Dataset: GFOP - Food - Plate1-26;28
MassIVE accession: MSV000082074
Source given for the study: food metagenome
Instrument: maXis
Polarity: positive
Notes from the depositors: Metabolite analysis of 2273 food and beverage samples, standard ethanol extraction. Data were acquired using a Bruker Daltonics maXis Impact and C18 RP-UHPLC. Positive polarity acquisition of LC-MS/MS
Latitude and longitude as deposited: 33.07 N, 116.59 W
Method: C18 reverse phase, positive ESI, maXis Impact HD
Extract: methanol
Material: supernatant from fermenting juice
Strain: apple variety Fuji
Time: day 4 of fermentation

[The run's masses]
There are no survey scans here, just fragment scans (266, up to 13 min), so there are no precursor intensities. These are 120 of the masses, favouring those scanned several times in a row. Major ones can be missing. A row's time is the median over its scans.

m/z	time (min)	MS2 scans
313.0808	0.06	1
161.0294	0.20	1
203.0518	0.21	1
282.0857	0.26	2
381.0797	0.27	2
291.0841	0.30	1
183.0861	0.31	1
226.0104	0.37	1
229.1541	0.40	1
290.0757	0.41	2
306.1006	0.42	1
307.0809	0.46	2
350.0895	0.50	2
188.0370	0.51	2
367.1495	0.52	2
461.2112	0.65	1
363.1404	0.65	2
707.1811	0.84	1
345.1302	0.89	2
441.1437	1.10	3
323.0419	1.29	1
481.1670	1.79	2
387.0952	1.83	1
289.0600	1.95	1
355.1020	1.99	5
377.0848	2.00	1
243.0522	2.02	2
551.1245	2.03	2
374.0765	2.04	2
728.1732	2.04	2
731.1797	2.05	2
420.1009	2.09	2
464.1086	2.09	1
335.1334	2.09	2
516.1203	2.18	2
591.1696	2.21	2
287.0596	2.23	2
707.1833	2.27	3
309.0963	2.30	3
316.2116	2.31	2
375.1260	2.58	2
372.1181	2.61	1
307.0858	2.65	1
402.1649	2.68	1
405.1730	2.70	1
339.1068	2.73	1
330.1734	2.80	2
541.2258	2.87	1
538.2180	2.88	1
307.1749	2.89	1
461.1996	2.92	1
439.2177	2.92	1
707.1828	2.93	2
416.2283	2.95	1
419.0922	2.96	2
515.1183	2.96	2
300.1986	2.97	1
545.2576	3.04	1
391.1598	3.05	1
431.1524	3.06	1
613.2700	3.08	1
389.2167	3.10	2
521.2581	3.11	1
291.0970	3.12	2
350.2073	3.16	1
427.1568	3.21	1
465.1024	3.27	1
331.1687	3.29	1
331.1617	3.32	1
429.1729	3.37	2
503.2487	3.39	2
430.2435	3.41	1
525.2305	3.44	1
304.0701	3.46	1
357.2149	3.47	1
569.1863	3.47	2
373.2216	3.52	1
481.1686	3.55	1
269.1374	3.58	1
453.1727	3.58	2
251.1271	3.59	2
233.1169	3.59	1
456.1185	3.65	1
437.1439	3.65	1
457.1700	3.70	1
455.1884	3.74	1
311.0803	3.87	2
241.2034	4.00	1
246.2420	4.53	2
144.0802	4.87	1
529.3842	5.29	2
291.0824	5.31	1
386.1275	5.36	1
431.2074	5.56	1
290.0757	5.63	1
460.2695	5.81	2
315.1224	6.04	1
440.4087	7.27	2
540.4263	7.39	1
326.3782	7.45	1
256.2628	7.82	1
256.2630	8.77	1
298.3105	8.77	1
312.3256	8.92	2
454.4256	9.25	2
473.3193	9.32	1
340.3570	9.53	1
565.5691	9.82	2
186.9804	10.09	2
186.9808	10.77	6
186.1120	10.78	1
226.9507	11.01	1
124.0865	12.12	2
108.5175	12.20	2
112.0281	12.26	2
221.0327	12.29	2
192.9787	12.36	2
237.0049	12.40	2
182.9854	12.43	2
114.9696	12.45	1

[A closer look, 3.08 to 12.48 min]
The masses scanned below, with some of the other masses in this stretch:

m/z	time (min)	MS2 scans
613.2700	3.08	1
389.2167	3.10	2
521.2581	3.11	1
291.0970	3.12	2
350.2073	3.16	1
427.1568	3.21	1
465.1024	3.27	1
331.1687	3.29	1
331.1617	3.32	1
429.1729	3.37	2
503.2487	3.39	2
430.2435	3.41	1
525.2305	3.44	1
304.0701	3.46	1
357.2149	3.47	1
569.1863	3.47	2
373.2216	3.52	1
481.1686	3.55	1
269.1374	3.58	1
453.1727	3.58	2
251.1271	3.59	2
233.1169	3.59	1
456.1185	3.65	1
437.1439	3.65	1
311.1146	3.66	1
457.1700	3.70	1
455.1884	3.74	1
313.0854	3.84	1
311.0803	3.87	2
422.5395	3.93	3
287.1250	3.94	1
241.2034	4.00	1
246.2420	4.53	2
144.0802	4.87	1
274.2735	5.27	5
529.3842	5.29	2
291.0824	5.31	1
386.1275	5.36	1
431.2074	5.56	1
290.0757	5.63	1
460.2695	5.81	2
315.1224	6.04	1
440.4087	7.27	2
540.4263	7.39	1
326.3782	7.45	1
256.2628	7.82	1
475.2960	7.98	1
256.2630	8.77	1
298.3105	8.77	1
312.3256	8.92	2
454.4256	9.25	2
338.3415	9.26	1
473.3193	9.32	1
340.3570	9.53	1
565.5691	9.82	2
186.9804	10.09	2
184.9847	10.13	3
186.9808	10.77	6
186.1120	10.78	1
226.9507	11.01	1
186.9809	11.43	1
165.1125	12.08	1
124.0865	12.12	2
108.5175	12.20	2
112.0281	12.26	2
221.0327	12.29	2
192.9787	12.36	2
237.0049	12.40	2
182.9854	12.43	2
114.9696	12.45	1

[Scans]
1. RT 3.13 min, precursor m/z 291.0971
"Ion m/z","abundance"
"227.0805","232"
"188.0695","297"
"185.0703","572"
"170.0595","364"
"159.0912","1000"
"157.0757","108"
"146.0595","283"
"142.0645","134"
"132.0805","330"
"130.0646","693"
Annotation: Tentatively Malonyltryptophan, O=C(O)CC(=O)NC(Cc1c[nH]c2ccccc12)C(=O)O (C14H14N2O5, [M+H]+). Confidence 0.67. Class: Carboxylic acids and derivatives.
Possible structures for C14H14N2O5 [M+H]+ (probability):
- Malonyltryptophan, O=C(O)CC(=O)NC(Cc1c[nH]c2ccccc12)C(=O)O (0.67)
- something else (0.33)
Fragment ions:
- m/z 227.0805 C13H11N2O2+ (loss of CH2O2 + H2O)
- m/z 188.0695 C11H10NO2+ (loss of C3H5NO3)
- m/z 185.0703 C11H9N2O+ (loss of C3H6O4)
- m/z 170.0595 C11H8NO+ (loss of C3H7NO4)
- m/z 159.0912 C10H11N2+ (loss of C4H4O5)
- m/z 157.0757 C10H9N2+ (loss of C4H6O5)
- m/z 146.0595 C9H8NO+ (loss of C5H7NO4)
- m/z 142.0645 C10H8N+ (loss of C4H7NO5)
- m/z 132.0805 C9H10N+ (loss of C5H5NO5)
- m/z 130.0646 C9H8N+ (loss of C5H7NO5)

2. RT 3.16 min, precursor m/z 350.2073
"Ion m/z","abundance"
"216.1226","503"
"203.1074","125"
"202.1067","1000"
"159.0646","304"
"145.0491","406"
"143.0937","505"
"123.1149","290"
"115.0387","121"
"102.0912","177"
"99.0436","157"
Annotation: C18H28N3O4+; most likely C18H27N3O4 as [M+H]+. No structure assigned. A better scan would help confirm this. Confidence 0.77.
Fragment ions:
- m/z 216.1226 C10H18NO4+ (loss of C8H10N2)
- m/z 202.1067 C9H16NO4+ (loss of C9H12N2)
- m/z 159.0646 C7H11O4+ (loss of C11H17N3)
- m/z 145.0491 C6H9O4+
- m/z 115.0387 C5H7O3+
- m/z 102.0912 C5H12NO+
- m/z 99.0436 C5H7O2+

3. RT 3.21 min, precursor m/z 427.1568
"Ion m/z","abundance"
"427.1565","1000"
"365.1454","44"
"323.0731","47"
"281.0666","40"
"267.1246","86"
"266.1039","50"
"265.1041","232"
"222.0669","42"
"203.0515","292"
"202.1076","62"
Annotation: Ion formula probably C18H28NaO10+. Confidence 0.76.
Fragment ions:
- m/z 427.1565 precursor
- m/z 323.0731 C13H16NaO8+ (loss of C5H12O2)
- m/z 265.1041 C12H18NaO5+ (loss of C6H10O5)
- m/z 222.0669 C15H10O2+•
- m/z 203.0515 C6H12NaO6+

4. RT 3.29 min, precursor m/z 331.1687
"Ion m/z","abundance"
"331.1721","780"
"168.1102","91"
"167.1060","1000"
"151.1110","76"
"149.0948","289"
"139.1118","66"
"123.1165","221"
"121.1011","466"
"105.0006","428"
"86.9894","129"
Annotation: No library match. No confident formula. Fragments with one fitting formula: 151.1110 C10H15O+, 139.1118 C9H15O+, 123.1165 C9H15+, 121.1011 C9H13+.

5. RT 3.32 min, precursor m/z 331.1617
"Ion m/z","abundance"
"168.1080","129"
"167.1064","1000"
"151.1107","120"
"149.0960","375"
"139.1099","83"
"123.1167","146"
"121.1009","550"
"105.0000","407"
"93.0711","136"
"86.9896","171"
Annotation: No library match. No confident formula. Fragments with one fitting formula: 167.1064 C10H15O2+, 149.0960 C10H13O+, 123.1167 C9H15+, 121.1009 C9H13+.

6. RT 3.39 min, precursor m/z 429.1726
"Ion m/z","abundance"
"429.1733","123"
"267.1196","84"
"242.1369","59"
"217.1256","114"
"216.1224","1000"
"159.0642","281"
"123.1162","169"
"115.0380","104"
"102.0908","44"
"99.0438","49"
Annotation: Ion formula C18H30NaO10+; adduct and structure open. A better scan would help confirm this. Some main peaks are unassigned, so the spectrum may be mixed.

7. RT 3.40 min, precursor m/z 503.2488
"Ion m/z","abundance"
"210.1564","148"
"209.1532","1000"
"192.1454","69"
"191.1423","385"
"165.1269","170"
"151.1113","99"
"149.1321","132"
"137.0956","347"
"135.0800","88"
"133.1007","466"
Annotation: Tentatively CC1=C(C=CC(C)OC2OC(COC3OCC(O)C(O)C3O)C(O)C(O)C2O)C(C)(C)CC(=O)C1 or a related isomer (C24H38O11, [M+H]+). Confidence 0.51. Class: Fatty Acyls.
Possible structures for C24H38O11 [M+H]+ (probability):
- CC1=C(C=CC(C)OC2OC(COC3OCC(O)C(O)C3O)C(O)C(O)C2O)C(C)(C)CC(=O)C1 (0.25)
- CC1=CC(=O)CC(C)(C)C1C=CC(C)OC1OC(COC2OC(CO)C(O)C2O)C(O)C(O)C1O (0.07)
- CC1=C(C=CC(C)OC2OC(CO)C(O)C(O)C2OC2OCC(O)(CO)C2O)C(C)(C)CC(=O)C1 (0.05)
- 3-Oxo-alpha-ionol 9-[apiosyl-(1->6)-glucoside], CC1=CC(=O)CC(C)(C)C1C=CC(C)OC1OC(COC2OCC(O)(CO)C2O)C(O)C(O)C1O (0.03)
- something else (0.60)
Fragment ions:
- m/z 209.1532 C13H21O2+
- m/z 191.1423 C13H19O+
- m/z 165.1269 C11H17O+
- m/z 151.1113 C10H15O+
- m/z 149.1321 C11H17+
- m/z 137.0956 C9H13O+
- m/z 135.0800 C9H11O+
- m/z 133.1007 C10H13+

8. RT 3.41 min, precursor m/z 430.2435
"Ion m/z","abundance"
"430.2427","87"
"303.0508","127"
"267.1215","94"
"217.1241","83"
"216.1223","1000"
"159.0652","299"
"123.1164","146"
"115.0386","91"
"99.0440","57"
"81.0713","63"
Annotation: [M+H]+ of C21H35NO8, probably COC(=O)CCC(=O)OCCN1C(C)(C)CC(OC(=O)CCC(=O)OC)CC1(C)C. Confidence 0.77. Class: Carboxylic acids and derivatives.
Possible structures for C21H35NO8 [M+H]+ (probability):
- COC(=O)CCC(=O)OCCN1C(C)(C)CC(OC(=O)CCC(=O)OC)CC1(C)C (0.77)
- something else (0.23)
Fragment ions:
- m/z 430.2427 precursor
- m/z 267.1215 C14H19O5+ (loss of C7H17NO3)
- m/z 216.1223 C10H18NO4+
- m/z 159.0652 C7H11O4+ (*CCOC(=O)CCC(=O)OC)
- m/z 123.1164 C9H15+
- m/z 115.0386 C5H7O3+ (*C(=O)CCC(=O)OC)
- m/z 99.0440 C5H7O2+

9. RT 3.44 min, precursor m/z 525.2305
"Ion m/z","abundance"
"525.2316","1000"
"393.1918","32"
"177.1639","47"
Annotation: Comes out with scan 7, and together they fit one molecule, C24H38O11, as [M+H]+ there and [M+Na]+ here. So this ion is probably C24H38NaO11+.
Fragment ions:
- m/z 525.2316 precursor
- m/z 177.1639 C13H21+

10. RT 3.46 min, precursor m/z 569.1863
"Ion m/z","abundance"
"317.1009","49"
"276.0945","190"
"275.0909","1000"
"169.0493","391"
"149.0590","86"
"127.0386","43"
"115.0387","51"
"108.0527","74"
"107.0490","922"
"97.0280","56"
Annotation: C26H33O14+; most likely C26H32O14 as [M+H]+. No structure assigned. Confidence 1.00. Class: Flavonoids.
Fragment ions:
- m/z 317.1009 C17H17O6+
- m/z 275.0909 C15H15O5+
- m/z 169.0493 C8H9O4+
- m/z 149.0590 C9H9O2+
- m/z 127.0386 C6H7O3+
- m/z 115.0387 C5H7O3+
- m/z 107.0490 C7H7O+
- m/z 97.0280 C5H5O2+

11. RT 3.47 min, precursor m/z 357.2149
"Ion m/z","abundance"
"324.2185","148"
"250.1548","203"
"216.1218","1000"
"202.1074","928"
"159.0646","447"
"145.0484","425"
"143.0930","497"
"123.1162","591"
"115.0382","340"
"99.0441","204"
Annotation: Reads as magnesium adduct ion (MgC17H34N2O2Cl+). Confidence 0.51.

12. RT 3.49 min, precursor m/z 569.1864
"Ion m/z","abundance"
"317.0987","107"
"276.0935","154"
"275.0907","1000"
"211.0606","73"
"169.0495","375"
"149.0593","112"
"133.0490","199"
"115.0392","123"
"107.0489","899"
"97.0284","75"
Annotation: C26H33O14+; most likely C26H32O14 as [M+H]+. No structure assigned. Confidence 0.99. Class: Flavonoids.
Fragment ions:
- m/z 275.0907 C15H15O5+
- m/z 169.0495 C8H9O4+
- m/z 149.0593 C9H9O2+
- m/z 133.0490 C5H9O4+
- m/z 115.0392 C5H7O3+
- m/z 107.0489 C7H7O+
- m/z 97.0284 C5H5O2+

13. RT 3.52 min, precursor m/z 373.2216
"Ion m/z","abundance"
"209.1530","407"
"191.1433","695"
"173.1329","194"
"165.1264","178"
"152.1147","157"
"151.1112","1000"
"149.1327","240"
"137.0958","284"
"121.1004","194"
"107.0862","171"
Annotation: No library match. No confident formula. Fragments with one fitting formula: 151.1112 C10H15O+, 137.0958 C9H13O+, 121.1004 C9H13+.

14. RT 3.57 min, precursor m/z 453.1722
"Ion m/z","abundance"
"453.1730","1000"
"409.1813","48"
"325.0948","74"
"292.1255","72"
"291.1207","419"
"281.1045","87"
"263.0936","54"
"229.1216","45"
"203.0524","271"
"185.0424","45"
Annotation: C20H30NaO10+; most likely C20H30O10 as [M+Na]+. No structure assigned.

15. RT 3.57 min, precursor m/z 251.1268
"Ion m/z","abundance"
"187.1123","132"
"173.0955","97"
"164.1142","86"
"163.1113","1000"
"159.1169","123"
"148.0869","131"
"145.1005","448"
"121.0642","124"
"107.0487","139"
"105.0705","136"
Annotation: C14H19O4+; most likely C14H18O4 as [M+H]+. No structure assigned. Confidence 0.74.
Fragment ions:
- m/z 173.0955 C12H13O+ (loss of C2H6O3)
- m/z 163.1113 C11H15O+ (loss of C3H4O3)
- m/z 159.1169 C12H15+ (loss of C2H4O4)
- m/z 148.0869 C10H12O+•
- m/z 145.1005 C11H13+ (loss of C3H6O4)
- m/z 121.0642 C8H9O+ (loss of C6H10O3)
- m/z 107.0487 C7H7O+ (loss of C7H12O3)
- m/z 105.0705 C8H9+ (loss of C6H10O4)

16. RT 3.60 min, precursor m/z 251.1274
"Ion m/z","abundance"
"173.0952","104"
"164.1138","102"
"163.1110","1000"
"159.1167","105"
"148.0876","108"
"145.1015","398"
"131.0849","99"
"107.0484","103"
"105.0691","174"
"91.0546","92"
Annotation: C14H19O4+; most likely C14H18O4 as [M+H]+. No structure assigned. Confidence 0.74.
Fragment ions:
- m/z 173.0952 C12H13O+ (loss of C2H6O3)
- m/z 163.1110 C11H15O+ (loss of C3H4O3)
- m/z 159.1167 C12H15+ (loss of C2H4O4)
- m/z 148.0876 C10H12O+•
- m/z 145.1015 C11H13+ (loss of C3H6O4)
- m/z 131.0849 C10H11+ (loss of C4H8O4)
- m/z 107.0484 C7H7O+ (loss of C7H12O3)
- m/z 105.0691 C8H9+ (loss of C6H10O4)
- m/z 91.0546 C7H7+ (loss of C7H12O4)

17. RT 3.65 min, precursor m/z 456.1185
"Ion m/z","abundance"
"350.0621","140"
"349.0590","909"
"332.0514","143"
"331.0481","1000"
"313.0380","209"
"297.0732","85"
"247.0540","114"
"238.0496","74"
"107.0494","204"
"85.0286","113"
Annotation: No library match. No confident formula. Fragments with one fitting formula: 85.0286 C4H5O2+.

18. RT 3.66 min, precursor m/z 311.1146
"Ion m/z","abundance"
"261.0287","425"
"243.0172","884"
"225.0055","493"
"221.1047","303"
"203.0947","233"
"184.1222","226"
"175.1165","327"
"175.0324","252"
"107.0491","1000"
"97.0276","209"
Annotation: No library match. No confident formula. Fragments with one fitting formula: 107.0491 C7H7O+.

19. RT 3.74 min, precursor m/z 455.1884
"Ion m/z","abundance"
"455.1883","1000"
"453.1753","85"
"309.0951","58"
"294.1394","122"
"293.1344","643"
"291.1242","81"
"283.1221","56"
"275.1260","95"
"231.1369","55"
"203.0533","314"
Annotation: Ion formula C20H32NaO10+; adduct and structure open. A better scan would help confirm this.

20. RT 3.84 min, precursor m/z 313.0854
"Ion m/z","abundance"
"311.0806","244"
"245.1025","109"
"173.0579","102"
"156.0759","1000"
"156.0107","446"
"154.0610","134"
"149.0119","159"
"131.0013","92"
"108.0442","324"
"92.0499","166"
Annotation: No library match. No confident formula. Fragments with one fitting formula: 108.0442 C6H6NO+.

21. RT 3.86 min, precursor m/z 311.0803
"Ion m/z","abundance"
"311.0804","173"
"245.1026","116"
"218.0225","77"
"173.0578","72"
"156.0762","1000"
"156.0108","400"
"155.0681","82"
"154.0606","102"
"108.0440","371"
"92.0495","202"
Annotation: [M+H]+ of C12H14N4O4S, probably Sulfadimethoxine, COc1cc(NS(=O)(=O)c2ccc(N)cc2)nc(OC)n1. Confidence 0.79. Class: Benzene and substituted derivatives.
Possible structures for C12H14N4O4S [M+H]+ (probability):
- Sulfadimethoxine, COc1cc(NS(=O)(=O)c2ccc(N)cc2)nc(OC)n1 (0.79)
- sulphamoprine, COc1cc(OC)nc(NS(=O)(=O)c2ccc(N)cc2)n1 (0.09)
- Sulfadoxine, COc1ncnc(NS(=O)(=O)c2ccc(N)cc2)c1OC (0.05)
- something else (0.07)
Fragment ions:
- m/z 311.0804 precursor
- m/z 245.1026 C12H13N4O2+ (loss of H2O2S)
- m/z 218.0225 C6H8N3O4S+ (*S(=O)(=O)Nc1cc(OC)nc(OC)n1)
- m/z 156.0762 C6H10N3O2+ (*Nc1cc(OC)nc(OC)n1)
- m/z 156.0108 C6H6NO2S+ (*S(=O)(=O)c1ccc(N)cc1)
- m/z 154.0606 C6H8N3O2+ (*Nc1cc(OC)nc(OC)n1)
- m/z 108.0440 C6H6NO+
- m/z 92.0495 C6H6N+ (*c1ccc(N)cc1)

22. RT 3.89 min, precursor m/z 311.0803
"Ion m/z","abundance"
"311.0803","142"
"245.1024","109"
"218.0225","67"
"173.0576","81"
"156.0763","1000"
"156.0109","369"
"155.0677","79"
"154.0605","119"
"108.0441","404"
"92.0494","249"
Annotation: [M+H]+ of C12H14N4O4S, probably Sulfadimethoxine, COc1cc(NS(=O)(=O)c2ccc(N)cc2)nc(OC)n1. Confidence 0.79. Class: Benzene and substituted derivatives.
Possible structures for C12H14N4O4S [M+H]+ (probability):
- Sulfadimethoxine, COc1cc(NS(=O)(=O)c2ccc(N)cc2)nc(OC)n1 (0.79)
- sulphamoprine, COc1cc(OC)nc(NS(=O)(=O)c2ccc(N)cc2)n1 (0.09)
- Sulfadoxine, COc1ncnc(NS(=O)(=O)c2ccc(N)cc2)c1OC (0.05)
- something else (0.07)
Fragment ions:
- m/z 311.0803 precursor
- m/z 245.1024 C12H13N4O2+ (loss of H2O2S)
- m/z 218.0225 C6H8N3O4S+ (*S(=O)(=O)Nc1cc(OC)nc(OC)n1)
- m/z 156.0763 C6H10N3O2+ (*Nc1cc(OC)nc(OC)n1)
- m/z 156.0109 C6H6NO2S+ (*S(=O)(=O)c1ccc(N)cc1)
- m/z 154.0605 C6H8N3O2+ (*Nc1cc(OC)nc(OC)n1)
- m/z 108.0441 C6H6NO+
- m/z 92.0494 C6H6N+ (*c1ccc(N)cc1)

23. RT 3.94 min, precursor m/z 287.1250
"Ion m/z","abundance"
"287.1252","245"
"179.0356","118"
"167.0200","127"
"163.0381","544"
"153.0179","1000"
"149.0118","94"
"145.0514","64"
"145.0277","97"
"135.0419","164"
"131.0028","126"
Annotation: Reads as calcium adduct ion (CaC9H24N2O4Na+). Confidence 0.50.

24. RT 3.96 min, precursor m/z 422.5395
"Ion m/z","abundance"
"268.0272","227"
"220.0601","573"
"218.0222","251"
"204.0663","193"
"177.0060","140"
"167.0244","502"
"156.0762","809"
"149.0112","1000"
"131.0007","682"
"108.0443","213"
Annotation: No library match. No confident formula. Fragments with one fitting formula: 156.0762 C6H10N3O2+, 108.0443 C6H6NO+.

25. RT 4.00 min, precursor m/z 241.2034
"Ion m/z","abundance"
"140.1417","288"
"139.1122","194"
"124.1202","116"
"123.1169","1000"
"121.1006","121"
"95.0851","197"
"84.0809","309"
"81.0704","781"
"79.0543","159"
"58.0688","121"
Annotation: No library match. No confident formula. Fragments with one fitting formula: 84.0809 C5H10N+. Possible markers: 84.0809 (lysine or pipecolate immonium).

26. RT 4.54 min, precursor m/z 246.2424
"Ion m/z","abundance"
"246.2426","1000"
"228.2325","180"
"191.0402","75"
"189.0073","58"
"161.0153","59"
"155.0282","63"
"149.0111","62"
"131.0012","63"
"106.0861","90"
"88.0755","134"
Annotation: Ion formula C14H32NO2+; adduct and structure open.

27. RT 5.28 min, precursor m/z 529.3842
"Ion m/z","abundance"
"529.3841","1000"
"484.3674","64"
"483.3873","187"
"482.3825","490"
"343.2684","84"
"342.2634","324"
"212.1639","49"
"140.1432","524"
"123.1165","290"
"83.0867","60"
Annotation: Ion formula probably C28H53N2O7+. Confidence 0.58.
Fragment ions:
- m/z 529.3841 precursor
- m/z 342.2634 C19H36NO4+ (loss of C9H17NO3)
- m/z 212.1639 C12H22NO2+
- m/z 140.1432 C9H18N+
- m/z 123.1165 C9H15+

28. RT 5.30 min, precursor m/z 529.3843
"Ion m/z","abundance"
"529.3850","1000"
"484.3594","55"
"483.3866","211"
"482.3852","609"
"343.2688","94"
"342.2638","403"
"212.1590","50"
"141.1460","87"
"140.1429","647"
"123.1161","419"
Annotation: Ion formula probably C28H53N2O7+. Confidence 0.58.
Fragment ions:
- m/z 529.3850 precursor
- m/z 342.2638 C19H36NO4+ (loss of C9H17NO3)
- m/z 140.1429 C9H18N+
- m/z 123.1161 C9H15+

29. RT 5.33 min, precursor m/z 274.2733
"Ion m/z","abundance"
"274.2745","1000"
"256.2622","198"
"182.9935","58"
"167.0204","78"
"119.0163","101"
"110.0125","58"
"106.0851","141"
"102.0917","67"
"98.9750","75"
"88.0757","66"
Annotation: Ion formula C16H36NO2+; adduct and structure open.

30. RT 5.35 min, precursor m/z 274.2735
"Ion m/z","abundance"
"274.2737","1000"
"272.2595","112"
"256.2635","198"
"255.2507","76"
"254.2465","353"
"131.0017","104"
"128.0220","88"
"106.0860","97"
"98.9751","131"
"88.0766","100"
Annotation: Ion formula C16H36NO2+; adduct and structure open.

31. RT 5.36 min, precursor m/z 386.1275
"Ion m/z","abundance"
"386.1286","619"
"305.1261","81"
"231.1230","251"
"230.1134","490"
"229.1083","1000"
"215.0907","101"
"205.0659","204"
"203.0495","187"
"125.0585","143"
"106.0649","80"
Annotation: C18H20N5O3S+; most likely C18H19N5O3S as [M+H]+. No structure assigned. Confidence 0.88.
Fragment ions:
- m/z 386.1286 precursor
- m/z 231.1230 C12H15N4O+ (loss of C6H5NO2S)
- m/z 229.1083 C12H13N4O+ (loss of C6H7NO2S)
- m/z 205.0659 C10H11N3S+•
- m/z 125.0585 C7H9O2+
- m/z 106.0649 C7H8N+

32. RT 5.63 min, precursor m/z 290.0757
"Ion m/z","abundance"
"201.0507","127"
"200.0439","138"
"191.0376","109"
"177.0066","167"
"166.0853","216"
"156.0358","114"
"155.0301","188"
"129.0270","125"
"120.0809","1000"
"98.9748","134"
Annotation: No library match. No confident formula. Fragments with one fitting formula: 120.0809 C8H10N+. Possible markers: 120.0809 (phenylalanine immonium).

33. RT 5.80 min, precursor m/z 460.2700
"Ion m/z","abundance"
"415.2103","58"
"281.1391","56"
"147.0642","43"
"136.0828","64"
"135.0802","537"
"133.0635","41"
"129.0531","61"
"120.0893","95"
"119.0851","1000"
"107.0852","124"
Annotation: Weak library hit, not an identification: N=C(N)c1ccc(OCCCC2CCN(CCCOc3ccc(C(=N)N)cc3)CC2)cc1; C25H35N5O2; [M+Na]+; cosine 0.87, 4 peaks. No confident formula. Fragments with one fitting formula: 135.0802 C9H11O+, 119.0851 C9H11+, 107.0852 C8H11+.

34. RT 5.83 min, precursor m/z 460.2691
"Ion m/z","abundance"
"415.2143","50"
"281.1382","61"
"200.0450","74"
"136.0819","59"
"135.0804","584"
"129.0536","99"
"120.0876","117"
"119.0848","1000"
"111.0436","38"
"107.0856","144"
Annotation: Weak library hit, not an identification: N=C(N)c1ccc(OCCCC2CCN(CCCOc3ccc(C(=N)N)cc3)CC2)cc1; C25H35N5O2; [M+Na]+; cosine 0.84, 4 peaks. No confident formula. Fragments with one fitting formula: 135.0804 C9H11O+, 119.0848 C9H11+, 107.0856 C8H11+.

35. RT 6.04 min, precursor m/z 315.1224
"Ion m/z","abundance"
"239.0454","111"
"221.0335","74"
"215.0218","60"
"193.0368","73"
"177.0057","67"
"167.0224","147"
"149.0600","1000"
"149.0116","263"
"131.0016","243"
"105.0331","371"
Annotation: [M+H]+ of C18H18O5, probably Diethylene glycol dibenzoate, O=C(OCCOCCOC(=O)c1ccccc1)c1ccccc1. Confidence 0.81.
Possible structures for C18H18O5 [M+H]+ (probability):
- Diethylene glycol dibenzoate, O=C(OCCOCCOC(=O)c1ccccc1)c1ccccc1 (0.81)
- something else (0.19)
Fragment ions:
- m/z 149.0600 C9H9O2+ (*CCOC(=O)c1ccccc1)
- m/z 105.0331 C7H5O+ benzoyl

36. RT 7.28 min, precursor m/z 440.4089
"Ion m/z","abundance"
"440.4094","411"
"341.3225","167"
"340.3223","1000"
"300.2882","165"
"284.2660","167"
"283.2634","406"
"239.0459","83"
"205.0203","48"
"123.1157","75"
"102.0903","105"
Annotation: Ion formula C27H54NO3+; adduct and structure open. A better scan would help confirm this.

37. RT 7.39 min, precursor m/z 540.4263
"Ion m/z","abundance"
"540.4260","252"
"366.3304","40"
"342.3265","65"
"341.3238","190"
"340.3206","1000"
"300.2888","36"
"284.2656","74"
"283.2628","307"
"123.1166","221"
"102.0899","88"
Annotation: C31H58NO6+; most likely C31H57NO6 as [M+H]+. No structure assigned. Confidence 0.81. Class: Fatty Acyls.
Possible structures for C31H57NO6 [M+H]+ (probability):
- CCCCCCCCCCCCCCCC(=O)OCCN1C(C)(C)CC(OC(=O)CCC(=O)O)CC1(C)C (in silico) (0.23)
- something else (0.77)
Fragment ions:
- m/z 540.4260 precursor
- m/z 340.3206 C21H42NO2+
- m/z 283.2628 C18H35O2+
- m/z 123.1166 C9H15+

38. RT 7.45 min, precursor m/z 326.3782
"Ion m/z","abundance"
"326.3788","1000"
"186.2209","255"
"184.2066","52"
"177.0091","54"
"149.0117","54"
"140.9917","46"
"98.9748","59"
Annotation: Tentatively Didecyl-dimethylammonium, CCCCCCCCCC[N+](C)(C)CCCCCCCCCC or a related isomer (C22H48N, [M]+).

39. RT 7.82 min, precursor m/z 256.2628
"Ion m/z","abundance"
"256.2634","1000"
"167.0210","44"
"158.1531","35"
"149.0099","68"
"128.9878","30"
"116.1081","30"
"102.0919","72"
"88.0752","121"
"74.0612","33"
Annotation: Ion formula probably C16H34NO+. Confidence 0.55.
Fragment ions:
- m/z 256.2634 precursor
- m/z 158.1531 C9H20NO+ (loss of C7H14)
- m/z 102.0919 C5H12NO+ (loss of C11H22)
- m/z 88.0752 C4H10NO+ (loss of C12H24)

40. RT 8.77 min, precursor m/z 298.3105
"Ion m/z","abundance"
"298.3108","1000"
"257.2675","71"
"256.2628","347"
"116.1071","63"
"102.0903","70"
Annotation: Tentatively N-ethylheptadecanamide, CCCCCCCCCCCCCCCCC(=O)NCC or a related isomer (C19H39NO, [M+H]+). Confidence 0.51. Class: Fatty Acyls.
Fragment ions:
- m/z 298.3108 precursor
- m/z 256.2628 C16H34NO+ (loss of C3H6)
- m/z 116.1071 C6H14NO+ (loss of C13H26)
- m/z 102.0903 C5H12NO+ (loss of C14H28)

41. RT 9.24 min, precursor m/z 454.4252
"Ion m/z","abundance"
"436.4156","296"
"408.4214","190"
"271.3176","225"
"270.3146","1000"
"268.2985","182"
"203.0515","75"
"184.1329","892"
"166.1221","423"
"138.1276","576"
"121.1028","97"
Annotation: Tentatively 10-(octadecylamino)-10-oxodecanoic acid, CCCCCCCCCCCCCCCCCCNC(=O)CCCCCCCCC(=O)O or a related isomer (C28H55NO3, [M+H]+). Confidence 0.68. Class: Fatty Acyls.
Fragment ions:
- m/z 270.3146 C18H40N+ (loss of C10H16O3)
- m/z 268.2985 C18H38N+ (loss of C10H18O3)
- m/z 184.1329 C10H18NO2+
- m/z 166.1221 C10H16NO+
- m/z 138.1276 C9H16N+

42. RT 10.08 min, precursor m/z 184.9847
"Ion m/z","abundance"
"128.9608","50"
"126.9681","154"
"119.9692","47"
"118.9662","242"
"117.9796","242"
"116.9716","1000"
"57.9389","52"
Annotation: Likely inorganic or metal-containing ion. Confidence 0.80.

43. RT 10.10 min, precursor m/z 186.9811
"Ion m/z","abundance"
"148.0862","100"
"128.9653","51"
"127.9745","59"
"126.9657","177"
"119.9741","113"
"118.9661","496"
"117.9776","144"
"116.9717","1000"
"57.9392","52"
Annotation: Likely inorganic or metal-containing ion. Confidence 0.80.

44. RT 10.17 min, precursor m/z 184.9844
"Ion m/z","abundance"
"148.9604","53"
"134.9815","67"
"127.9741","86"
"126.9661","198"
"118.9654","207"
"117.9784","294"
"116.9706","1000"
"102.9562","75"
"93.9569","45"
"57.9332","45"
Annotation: Likely inorganic or metal-containing ion. Confidence 0.80.

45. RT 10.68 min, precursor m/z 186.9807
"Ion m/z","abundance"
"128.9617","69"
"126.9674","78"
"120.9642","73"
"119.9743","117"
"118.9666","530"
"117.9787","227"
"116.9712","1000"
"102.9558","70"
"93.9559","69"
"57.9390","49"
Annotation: Likely inorganic or metal-containing ion. Confidence 0.80.

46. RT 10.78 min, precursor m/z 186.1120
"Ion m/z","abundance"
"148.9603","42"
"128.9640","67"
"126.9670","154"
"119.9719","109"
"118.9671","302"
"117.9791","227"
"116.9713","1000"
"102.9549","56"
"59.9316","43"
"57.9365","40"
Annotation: Likely inorganic or metal-containing ion. Confidence 0.80.

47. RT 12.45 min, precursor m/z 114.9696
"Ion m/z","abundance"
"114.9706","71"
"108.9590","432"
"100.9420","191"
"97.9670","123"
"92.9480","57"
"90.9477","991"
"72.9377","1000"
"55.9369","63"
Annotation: Likely inorganic or metal-containing ion. Confidence 0.80.

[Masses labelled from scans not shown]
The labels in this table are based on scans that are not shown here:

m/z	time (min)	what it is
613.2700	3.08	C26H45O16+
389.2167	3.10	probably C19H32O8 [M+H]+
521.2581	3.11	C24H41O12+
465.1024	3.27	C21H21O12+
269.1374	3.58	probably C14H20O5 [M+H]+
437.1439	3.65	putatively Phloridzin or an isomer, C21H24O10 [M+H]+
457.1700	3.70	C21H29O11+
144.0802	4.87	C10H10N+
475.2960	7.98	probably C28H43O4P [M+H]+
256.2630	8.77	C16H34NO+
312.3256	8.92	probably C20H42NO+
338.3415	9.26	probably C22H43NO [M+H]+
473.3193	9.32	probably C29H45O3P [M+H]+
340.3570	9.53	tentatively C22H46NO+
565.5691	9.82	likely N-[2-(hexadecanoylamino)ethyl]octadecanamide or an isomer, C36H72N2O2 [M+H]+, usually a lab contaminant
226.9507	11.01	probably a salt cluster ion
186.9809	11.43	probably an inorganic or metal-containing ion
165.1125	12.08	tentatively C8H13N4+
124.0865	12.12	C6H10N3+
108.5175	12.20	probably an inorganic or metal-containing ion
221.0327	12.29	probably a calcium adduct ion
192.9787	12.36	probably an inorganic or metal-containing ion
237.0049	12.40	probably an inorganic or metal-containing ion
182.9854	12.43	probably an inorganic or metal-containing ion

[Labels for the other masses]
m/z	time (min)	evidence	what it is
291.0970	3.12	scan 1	tentatively Malonyltryptophan, C14H14N2O5 [M+H]+
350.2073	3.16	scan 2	probably C18H27N3O4 [M+H]+
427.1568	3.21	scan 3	tentatively C18H28NaO10+
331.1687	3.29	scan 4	unlabelled
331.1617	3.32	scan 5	unlabelled
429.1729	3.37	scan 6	probably C18H30NaO10+ (the spectrum may be mixed)
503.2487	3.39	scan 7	tentatively CC1=C(C=CC(C)OC2OC(COC3OCC(O)C(O)C3O)C(O)C(O)C2O)C(C)(C)CC(=O)C1 or an isomer, C24H38O11 [M+H]+
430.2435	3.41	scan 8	likely COC(=O)CCC(=O)OCCN1C(C)(C)CC(OC(=O)CCC(=O)OC)CC1(C)C, C21H35NO8 [M+H]+, usually a lab contaminant
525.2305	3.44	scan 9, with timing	probably [M+Na]+ of the molecule that gives 503.2487 (C24H38O11)
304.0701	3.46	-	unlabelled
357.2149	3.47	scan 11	probably a magnesium adduct ion
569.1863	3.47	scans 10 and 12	probably C26H32O14 [M+H]+
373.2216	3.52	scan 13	unlabelled
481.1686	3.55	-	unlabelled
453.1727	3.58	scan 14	probably C20H30O10 [M+Na]+
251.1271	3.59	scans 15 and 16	probably C14H18O4 [M+H]+
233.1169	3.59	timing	probably [M+H-2H2O]+ of the molecule that gives 269.1374 (C14H20O5)
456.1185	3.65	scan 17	unlabelled
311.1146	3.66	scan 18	unlabelled
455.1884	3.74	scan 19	probably C20H32NaO10+
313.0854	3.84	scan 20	unlabelled
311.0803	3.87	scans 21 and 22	likely Sulfadimethoxine, C12H14N4O4S [M+H]+, often an added standard
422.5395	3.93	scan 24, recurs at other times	unlabelled (perhaps background, or a peak's tail)
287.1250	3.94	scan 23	probably a calcium adduct ion
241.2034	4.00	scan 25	unlabelled
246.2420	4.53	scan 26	probably C14H32NO2+
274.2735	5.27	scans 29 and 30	probably C16H36NO2+
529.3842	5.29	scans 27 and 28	tentatively C28H53N2O7+
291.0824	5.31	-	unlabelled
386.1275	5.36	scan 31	probably C18H19N5O3S [M+H]+
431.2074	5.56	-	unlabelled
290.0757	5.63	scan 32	unlabelled
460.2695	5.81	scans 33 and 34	unlabelled
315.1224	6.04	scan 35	likely Diethylene glycol dibenzoate, C18H18O5 [M+H]+, usually a lab contaminant
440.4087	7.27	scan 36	probably C27H54NO3+
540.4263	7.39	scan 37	probably C31H57NO6 [M+H]+
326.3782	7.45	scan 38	tentatively Didecyl-dimethylammonium or an isomer, C22H48N [M]+, usually a lab contaminant
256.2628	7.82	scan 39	tentatively C16H34NO+
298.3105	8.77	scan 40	tentatively N-ethylheptadecanamide or an isomer, C19H39NO [M+H]+, usually a lab contaminant
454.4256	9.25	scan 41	tentatively 10-(octadecylamino)-10-oxodecanoic acid or an isomer, C28H55NO3 [M+H]+, usually a lab contaminant
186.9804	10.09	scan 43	probably an inorganic or metal-containing ion
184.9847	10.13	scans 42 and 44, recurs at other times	probably an inorganic or metal-containing ion (perhaps background, or a peak's tail)
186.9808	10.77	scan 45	probably an inorganic or metal-containing ion
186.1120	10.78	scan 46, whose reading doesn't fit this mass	unlabelled
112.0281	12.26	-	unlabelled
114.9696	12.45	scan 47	probably an inorganic or metal-containing ion

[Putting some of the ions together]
- At 3.39 min, 2 masses probably come from one molecule, tentatively CC1=C(C=CC(C)OC2OC(COC3OCC(O)C(O)C3O)C(O)C(O)C2O)C(C)(C)CC(=O)C1 or an isomer (C24H38O11): 503.2487 [M+H]+ and 525.2305 [M+Na]+.
- At 3.58 min, 2 masses probably come from one molecule, C14H20O5: 269.1374 [M+H]+ and 233.1169 [M+H-2H2O]+.